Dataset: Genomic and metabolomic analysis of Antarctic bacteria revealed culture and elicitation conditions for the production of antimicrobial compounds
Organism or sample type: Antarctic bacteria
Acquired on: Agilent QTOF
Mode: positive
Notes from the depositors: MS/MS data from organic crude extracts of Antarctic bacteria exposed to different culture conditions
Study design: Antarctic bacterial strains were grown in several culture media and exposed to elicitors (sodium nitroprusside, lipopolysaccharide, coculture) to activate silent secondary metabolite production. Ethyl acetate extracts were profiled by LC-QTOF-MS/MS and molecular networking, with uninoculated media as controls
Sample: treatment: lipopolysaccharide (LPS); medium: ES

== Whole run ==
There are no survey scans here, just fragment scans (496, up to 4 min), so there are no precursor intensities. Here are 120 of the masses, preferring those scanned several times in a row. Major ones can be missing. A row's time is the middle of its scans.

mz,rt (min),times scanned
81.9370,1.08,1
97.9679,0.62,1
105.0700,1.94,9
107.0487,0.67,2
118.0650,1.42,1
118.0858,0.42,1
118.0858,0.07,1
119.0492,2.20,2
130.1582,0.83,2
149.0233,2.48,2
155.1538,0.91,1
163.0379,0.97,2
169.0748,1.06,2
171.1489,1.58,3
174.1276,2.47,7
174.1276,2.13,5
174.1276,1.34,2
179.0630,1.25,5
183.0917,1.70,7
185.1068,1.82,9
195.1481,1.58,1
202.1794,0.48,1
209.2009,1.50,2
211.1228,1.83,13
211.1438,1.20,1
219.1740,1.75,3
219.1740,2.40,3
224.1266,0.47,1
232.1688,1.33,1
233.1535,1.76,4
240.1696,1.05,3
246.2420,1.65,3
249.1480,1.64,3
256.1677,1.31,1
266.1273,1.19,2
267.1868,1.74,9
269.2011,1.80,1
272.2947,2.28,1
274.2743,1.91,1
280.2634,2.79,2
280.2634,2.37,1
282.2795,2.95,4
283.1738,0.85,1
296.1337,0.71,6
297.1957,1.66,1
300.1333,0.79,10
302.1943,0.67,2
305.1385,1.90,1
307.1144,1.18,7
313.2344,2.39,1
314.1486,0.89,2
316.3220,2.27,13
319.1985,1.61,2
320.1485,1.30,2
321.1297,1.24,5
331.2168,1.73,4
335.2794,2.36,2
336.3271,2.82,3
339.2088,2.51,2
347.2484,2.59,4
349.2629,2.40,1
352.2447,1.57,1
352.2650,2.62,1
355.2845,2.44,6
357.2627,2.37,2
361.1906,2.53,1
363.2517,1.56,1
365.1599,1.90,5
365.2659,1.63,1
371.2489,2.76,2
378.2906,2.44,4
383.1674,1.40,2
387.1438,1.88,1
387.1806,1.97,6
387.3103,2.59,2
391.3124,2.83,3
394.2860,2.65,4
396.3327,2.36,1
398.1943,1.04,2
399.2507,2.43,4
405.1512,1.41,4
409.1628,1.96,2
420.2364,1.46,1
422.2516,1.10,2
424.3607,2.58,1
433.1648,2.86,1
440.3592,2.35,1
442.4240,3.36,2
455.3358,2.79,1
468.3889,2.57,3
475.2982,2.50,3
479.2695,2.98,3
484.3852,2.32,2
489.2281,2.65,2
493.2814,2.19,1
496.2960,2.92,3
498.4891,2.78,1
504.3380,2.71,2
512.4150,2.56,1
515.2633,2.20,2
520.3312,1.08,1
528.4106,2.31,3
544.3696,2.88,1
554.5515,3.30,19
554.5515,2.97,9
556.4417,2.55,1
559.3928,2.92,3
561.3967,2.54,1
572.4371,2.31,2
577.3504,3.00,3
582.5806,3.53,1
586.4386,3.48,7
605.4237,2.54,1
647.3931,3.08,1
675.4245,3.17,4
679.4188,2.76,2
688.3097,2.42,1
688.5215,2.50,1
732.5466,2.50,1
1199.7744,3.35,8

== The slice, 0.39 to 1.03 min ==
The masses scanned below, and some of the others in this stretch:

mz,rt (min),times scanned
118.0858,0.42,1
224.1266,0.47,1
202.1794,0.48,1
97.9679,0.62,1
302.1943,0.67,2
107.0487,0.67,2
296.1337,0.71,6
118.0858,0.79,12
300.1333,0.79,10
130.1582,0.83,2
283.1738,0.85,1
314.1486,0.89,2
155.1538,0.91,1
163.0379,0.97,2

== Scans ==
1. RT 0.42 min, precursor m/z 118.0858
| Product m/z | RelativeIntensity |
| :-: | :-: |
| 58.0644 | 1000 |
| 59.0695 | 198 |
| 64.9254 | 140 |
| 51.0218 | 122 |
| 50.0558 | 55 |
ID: Ion formula C5H12NO2+; adduct and structure open.
Peak assignments:
  58.0644: C3H8N+ loss of C2H4O2
  51.0218: C4H3+

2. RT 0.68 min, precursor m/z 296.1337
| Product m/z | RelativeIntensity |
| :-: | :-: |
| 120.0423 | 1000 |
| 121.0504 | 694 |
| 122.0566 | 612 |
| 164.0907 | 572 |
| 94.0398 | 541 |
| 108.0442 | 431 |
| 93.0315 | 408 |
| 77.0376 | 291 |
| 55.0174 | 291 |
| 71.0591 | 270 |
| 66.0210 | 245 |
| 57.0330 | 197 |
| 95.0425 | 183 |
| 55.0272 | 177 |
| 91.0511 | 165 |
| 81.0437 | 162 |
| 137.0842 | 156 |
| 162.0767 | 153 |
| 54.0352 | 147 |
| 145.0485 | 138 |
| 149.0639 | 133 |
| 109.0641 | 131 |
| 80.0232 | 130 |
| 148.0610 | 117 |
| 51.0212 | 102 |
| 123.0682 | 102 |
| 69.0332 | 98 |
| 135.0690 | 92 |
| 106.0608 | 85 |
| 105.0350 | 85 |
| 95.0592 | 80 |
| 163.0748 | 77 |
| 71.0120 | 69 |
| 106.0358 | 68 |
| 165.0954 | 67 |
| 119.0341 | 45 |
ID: [M+H]+ of C12H17N5O4, probably N6,N6-Dimethyladenosine, CN(C)c1ncnc2c1ncn2C1OC(CO)C(O)C1O.
Peak assignments:
  164.0907: C6H14NO4+
  145.0485: C6H9O4+
  109.0641: C7H9O+
  108.0442: C6H6NO+
  95.0592: C5H7N2+
  94.0398: C4H4N3+
  91.0511: C2H7N2O2+
  81.0437: C4H5N2+
  80.0232: C3H2N3+
  77.0376: C6H5+
  71.0591: C3H7N2+
  71.0120: C3H3O2+
  69.0332: C4H5O+
  57.0330: C3H5O+
  55.0174: C3H3O+
  54.0352: C3H4N+
  51.0212: C4H3+
Chance of each structure for C12H17N5O4 [M+H]+:
  N6,N6-Dimethyladenosine, CN(C)c1ncnc2c1ncn2C1OC(CO)C(O)C1O, p=0.74
  other, p=0.26

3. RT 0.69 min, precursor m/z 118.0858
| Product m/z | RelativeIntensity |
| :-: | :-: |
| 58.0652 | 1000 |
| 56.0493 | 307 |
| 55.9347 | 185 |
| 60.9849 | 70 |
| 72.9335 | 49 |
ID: Ion formula C5H12NO2+; adduct and structure open.
Peak assignments:
  58.0652: C3H8N+ loss of C2H4O2
  56.0493: C3H6N+ loss of C2H6O2

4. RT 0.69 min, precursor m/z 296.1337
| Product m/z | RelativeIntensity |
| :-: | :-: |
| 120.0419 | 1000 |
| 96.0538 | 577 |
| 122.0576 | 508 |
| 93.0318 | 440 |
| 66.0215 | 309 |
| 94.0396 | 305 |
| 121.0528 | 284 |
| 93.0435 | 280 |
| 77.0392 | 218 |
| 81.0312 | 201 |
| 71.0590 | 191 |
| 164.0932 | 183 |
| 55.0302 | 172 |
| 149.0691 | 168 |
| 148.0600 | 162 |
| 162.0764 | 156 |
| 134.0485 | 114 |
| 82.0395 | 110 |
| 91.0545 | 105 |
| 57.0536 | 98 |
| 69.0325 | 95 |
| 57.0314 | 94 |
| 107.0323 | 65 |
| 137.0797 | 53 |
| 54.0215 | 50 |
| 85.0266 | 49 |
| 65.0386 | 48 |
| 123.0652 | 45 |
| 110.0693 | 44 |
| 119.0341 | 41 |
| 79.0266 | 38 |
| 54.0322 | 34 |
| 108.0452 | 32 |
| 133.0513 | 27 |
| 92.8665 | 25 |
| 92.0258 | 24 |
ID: [M+H]+ of C12H17N5O4, probably N6,N6-Dimethyladenosine, CN(C)c1ncnc2c1ncn2C1OC(CO)C(O)C1O.
Peak assignments:
  164.0932: C7H10N5+
  137.0797: C5H13O4+
  110.0693: C5H8N3+
  96.0538: C4H6N3+
  94.0396: C4H4N3+
  93.0435: C5H5N2+
  91.0545: C7H7+
  82.0395: C3H4N3+
  77.0392: C6H5+
  71.0590: C3H7N2+
  69.0325: C4H5O+
  65.0386: C5H5+
  55.0302: C2H3N2+
Chance of each structure for C12H17N5O4 [M+H]+:
  N6,N6-Dimethyladenosine, CN(C)c1ncnc2c1ncn2C1OC(CO)C(O)C1O, p=0.73
  other, p=0.27

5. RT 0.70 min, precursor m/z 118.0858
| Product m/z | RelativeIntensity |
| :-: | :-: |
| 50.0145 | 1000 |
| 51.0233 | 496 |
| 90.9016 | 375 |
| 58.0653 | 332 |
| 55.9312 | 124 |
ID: Ion formula C5H12NO2+; adduct and structure open. Class: Carboxylic acids and derivatives.
Peak assignments:
  58.0653: C3H8N+ loss of C2H4O2
  51.0233: C4H3+

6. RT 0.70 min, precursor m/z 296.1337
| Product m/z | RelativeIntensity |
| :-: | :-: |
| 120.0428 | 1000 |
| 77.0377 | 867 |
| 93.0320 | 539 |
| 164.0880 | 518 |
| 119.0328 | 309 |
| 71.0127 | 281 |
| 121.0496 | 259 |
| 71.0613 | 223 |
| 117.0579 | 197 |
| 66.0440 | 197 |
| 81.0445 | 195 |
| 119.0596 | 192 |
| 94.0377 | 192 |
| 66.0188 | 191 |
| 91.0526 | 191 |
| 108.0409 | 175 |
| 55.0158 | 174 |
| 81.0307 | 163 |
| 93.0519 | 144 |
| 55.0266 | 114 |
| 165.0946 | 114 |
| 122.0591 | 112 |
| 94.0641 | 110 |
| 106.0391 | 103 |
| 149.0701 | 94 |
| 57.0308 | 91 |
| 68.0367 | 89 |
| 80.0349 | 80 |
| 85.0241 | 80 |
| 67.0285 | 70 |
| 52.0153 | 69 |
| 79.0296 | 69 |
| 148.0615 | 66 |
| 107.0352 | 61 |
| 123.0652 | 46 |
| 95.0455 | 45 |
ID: [M+H]+ of C12H17N5O4, probably N6,N6-Dimethyladenosine, CN(C)c1ncnc2c1ncn2C1OC(CO)C(O)C1O. A better scan would help confirm this.
Peak assignments:
  149.0701: C8H9N2O+
  122.0591: C7H8NO+
  119.0596: C7H7N2+
  119.0328: C4H7O4+
  106.0391: C5H4N3+
  94.0641: C6H8N+
  91.0526: C7H7+
  81.0445: C4H5N2+
  80.0349: CH6NO3+
  79.0296: C4H3N2+
  77.0377: C6H5+
  71.0613: C3H7N2+
  71.0127: C3H3O2+
  67.0285: C3H3N2+
Chance of each structure for C12H17N5O4 [M+H]+:
  N6,N6-Dimethyladenosine, CN(C)c1ncnc2c1ncn2C1OC(CO)C(O)C1O, p=0.73
  CN(C)c1ncnc2c1cnn2C1OC(CO)C(O)C1O, p=0.04
  other, p=0.23

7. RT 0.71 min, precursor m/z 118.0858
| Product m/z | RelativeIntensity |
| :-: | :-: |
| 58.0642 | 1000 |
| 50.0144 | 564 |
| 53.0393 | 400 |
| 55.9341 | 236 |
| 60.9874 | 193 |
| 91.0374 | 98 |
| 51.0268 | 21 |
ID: Ion formula C5H12NO2+; adduct and structure open.
Peak assignments:
  58.0642: C3H8N+ loss of C2H4O2
  53.0393: C4H5+

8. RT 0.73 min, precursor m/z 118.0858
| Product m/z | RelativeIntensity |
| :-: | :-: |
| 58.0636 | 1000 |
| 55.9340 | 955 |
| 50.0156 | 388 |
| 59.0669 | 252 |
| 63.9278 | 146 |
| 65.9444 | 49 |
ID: Ion formula C5H12NO2+; adduct and structure open.
Peak assignments:
  58.0636: C3H8N+ loss of C2H4O2

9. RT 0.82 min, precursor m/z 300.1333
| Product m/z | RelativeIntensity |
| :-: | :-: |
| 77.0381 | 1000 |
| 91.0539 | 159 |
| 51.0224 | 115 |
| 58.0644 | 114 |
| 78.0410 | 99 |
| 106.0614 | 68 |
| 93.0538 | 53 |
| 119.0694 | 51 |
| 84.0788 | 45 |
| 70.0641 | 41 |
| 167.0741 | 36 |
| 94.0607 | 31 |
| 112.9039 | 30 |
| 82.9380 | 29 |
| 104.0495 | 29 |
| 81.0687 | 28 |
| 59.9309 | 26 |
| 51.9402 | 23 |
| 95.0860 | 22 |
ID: Likely formula C16H17N3O3 ([M+H]+, ion C16H18N3O3+).
Peak assignments:
  119.0694: C5H11O3+
  93.0538: C3H9O3+
  91.0539: C7H7+
  77.0381: C6H5+
  70.0641: C4H8N+
  58.0644: C3H8N+
  51.0224: C4H3+

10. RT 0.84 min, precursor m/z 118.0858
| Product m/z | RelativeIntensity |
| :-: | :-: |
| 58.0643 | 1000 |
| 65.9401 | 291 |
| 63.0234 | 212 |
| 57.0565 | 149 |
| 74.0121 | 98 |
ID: Ion formula C5H12NO2+; adduct and structure open.
Peak assignments:
  58.0643: C3H8N+ loss of C2H4O2

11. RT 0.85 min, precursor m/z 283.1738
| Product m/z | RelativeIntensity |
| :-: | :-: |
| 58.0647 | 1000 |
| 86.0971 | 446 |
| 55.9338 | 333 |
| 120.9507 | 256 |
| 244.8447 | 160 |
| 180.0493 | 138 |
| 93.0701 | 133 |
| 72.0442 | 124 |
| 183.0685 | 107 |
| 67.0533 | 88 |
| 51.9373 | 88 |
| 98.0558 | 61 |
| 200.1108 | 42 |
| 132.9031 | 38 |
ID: Fragments with one fitting formula: 93.0701 C7H9+, 86.0971 C5H12N+, 72.0442 C3H6NO+, 58.0647 C3H8N+. Commonly read as 86.0971 (leucine or isoleucine immonium), though other structures fit. No confident formula. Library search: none.

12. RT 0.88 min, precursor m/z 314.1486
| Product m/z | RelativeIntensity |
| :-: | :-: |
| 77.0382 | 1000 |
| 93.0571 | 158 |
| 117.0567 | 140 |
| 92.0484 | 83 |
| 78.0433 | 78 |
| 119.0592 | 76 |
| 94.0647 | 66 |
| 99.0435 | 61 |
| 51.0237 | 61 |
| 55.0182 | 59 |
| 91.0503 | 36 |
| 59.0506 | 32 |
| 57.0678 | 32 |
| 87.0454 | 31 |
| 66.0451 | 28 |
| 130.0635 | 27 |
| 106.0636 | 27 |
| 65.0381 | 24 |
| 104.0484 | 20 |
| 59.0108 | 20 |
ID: Best ion formula, uncertain: C17H20N3O3+.
Peak assignments:
  119.0592: C7H7N2+
  99.0435: C5H7O2+
  94.0647: C6H8N+
  92.0484: C6H6N+
  77.0382: C6H5+
  55.0182: C3H3O+
  51.0237: C4H3+
Chance of each structure for C17H19N3O3 [M+H]+:
  6-(4-phenyldiazenylanilino)oxane-3,4-diol, OC1COC(Nc2ccc(N=Nc3ccccc3)cc2)CC1O, p=0.20
  other, p=0.80

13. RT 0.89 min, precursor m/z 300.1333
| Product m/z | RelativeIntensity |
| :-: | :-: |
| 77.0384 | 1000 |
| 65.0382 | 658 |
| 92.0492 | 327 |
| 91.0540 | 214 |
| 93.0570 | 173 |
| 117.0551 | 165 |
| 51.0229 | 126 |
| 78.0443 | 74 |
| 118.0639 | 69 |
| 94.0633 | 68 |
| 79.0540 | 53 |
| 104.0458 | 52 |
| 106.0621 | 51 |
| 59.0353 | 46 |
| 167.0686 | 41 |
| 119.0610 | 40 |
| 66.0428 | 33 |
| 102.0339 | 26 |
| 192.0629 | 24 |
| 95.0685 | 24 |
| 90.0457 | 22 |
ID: Likely formula C16H17N3O3 ([M+H]+, ion C16H18N3O3+).
Peak assignments:
  167.0686: C9H11O3+
  118.0639: C8H8N+
  117.0551: C5H9O3+
  92.0492: C6H6N+
  91.0540: C7H7+
  79.0540: C6H7+
  77.0384: C6H5+
  65.0382: C5H5+
  51.0229: C4H3+

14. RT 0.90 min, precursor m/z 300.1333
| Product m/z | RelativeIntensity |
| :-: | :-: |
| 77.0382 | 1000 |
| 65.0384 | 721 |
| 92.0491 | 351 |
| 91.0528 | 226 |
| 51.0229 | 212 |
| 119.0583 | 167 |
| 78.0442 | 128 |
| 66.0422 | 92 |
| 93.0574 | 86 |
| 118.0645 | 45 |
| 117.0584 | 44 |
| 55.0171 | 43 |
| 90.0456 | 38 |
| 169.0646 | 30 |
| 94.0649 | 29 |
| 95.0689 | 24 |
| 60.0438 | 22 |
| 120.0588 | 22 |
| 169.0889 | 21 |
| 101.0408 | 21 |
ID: Likely formula C16H17N3O3 ([M+H]+, ion C16H18N3O3+).
Peak assignments:
  118.0645: C8H8N+
  92.0491: C6H6N+
  91.0528: C7H7+
  77.0382: C6H5+
  65.0384: C5H5+
  55.0171: C3H3O+
  51.0229: C4H3+

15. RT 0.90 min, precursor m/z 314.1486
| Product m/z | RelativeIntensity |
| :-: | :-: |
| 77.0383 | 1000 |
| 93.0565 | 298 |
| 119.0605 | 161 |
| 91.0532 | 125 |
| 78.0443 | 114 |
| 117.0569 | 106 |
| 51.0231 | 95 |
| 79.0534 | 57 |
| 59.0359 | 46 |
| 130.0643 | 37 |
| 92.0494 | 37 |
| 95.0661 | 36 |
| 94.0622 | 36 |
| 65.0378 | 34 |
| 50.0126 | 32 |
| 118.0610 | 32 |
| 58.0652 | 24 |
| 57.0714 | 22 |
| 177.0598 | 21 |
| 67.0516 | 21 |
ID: Best ion formula, uncertain: C17H20N3O3+.
Peak assignments:
  119.0605: C7H7N2+
  91.0532: C7H7+
  79.0534: C6H7+
  77.0383: C6H5+
  51.0231: C4H3+
Chance of each structure for C17H19N3O3 [M+H]+:
  6-(4-phenyldiazenylanilino)oxane-3,4-diol, OC1COC(Nc2ccc(N=Nc3ccccc3)cc2)CC1O, p=0.20
  other, p=0.80

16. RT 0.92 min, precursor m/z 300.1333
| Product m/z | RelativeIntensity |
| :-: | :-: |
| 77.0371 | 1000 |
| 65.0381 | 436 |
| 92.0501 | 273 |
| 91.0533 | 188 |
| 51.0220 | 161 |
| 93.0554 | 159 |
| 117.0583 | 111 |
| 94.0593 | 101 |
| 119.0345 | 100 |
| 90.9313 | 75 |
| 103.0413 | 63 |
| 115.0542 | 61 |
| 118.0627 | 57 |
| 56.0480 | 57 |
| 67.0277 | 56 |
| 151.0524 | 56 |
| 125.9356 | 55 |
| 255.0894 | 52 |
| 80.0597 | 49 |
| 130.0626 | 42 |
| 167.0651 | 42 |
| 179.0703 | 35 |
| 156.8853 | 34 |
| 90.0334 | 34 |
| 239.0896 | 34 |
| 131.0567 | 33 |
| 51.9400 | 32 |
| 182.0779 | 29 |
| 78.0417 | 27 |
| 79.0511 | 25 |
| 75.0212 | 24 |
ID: Likely formula C16H17N3O3 ([M+H]+, ion C16H18N3O3+).
Peak assignments:
  151.0524: C12H7+
  115.0542: C9H7+
  93.0554: C3H9O3+
  92.0501: C6H6N+
  91.0533: C7H7+
  77.0371: C6H5+
  67.0277: C3H3N2+
  65.0381: C5H5+
  56.0480: C3H6N+
  51.0220: C4H3+

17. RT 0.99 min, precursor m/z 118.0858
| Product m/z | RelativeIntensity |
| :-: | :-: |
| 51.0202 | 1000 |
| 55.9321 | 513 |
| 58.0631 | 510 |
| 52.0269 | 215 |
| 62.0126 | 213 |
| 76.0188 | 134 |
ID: Ion formula C5H12NO2+; adduct and structure open. A better scan would help confirm this. Some main peaks are unassigned, so the spectrum may be mixed.

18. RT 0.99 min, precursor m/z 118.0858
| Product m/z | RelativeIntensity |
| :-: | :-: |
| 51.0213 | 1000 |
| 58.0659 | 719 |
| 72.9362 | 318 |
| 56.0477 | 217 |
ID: Ion formula C5H12NO2+; adduct and structure open.
Peak assignments:
  58.0659: C3H8N+ loss of C2H4O2
  56.0477: C3H6N+ loss of C2H6O2
  51.0213: C4H3+

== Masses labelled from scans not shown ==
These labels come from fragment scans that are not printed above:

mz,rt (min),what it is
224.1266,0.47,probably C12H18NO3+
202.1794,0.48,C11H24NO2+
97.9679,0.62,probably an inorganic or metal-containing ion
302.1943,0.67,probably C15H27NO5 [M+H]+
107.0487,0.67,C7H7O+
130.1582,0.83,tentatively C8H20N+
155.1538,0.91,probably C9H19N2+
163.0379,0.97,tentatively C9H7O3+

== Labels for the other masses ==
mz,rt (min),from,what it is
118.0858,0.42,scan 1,C5H12NO2+
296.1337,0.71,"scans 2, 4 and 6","likely N6,N6-Dimethyladenosine, C12H17N5O4 [M+H]+"
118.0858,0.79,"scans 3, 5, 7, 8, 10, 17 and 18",C5H12NO2+
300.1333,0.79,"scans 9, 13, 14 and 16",probably C16H17N3O3 [M+H]+
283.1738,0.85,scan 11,no label
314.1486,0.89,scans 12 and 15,tentatively C17H20N3O3+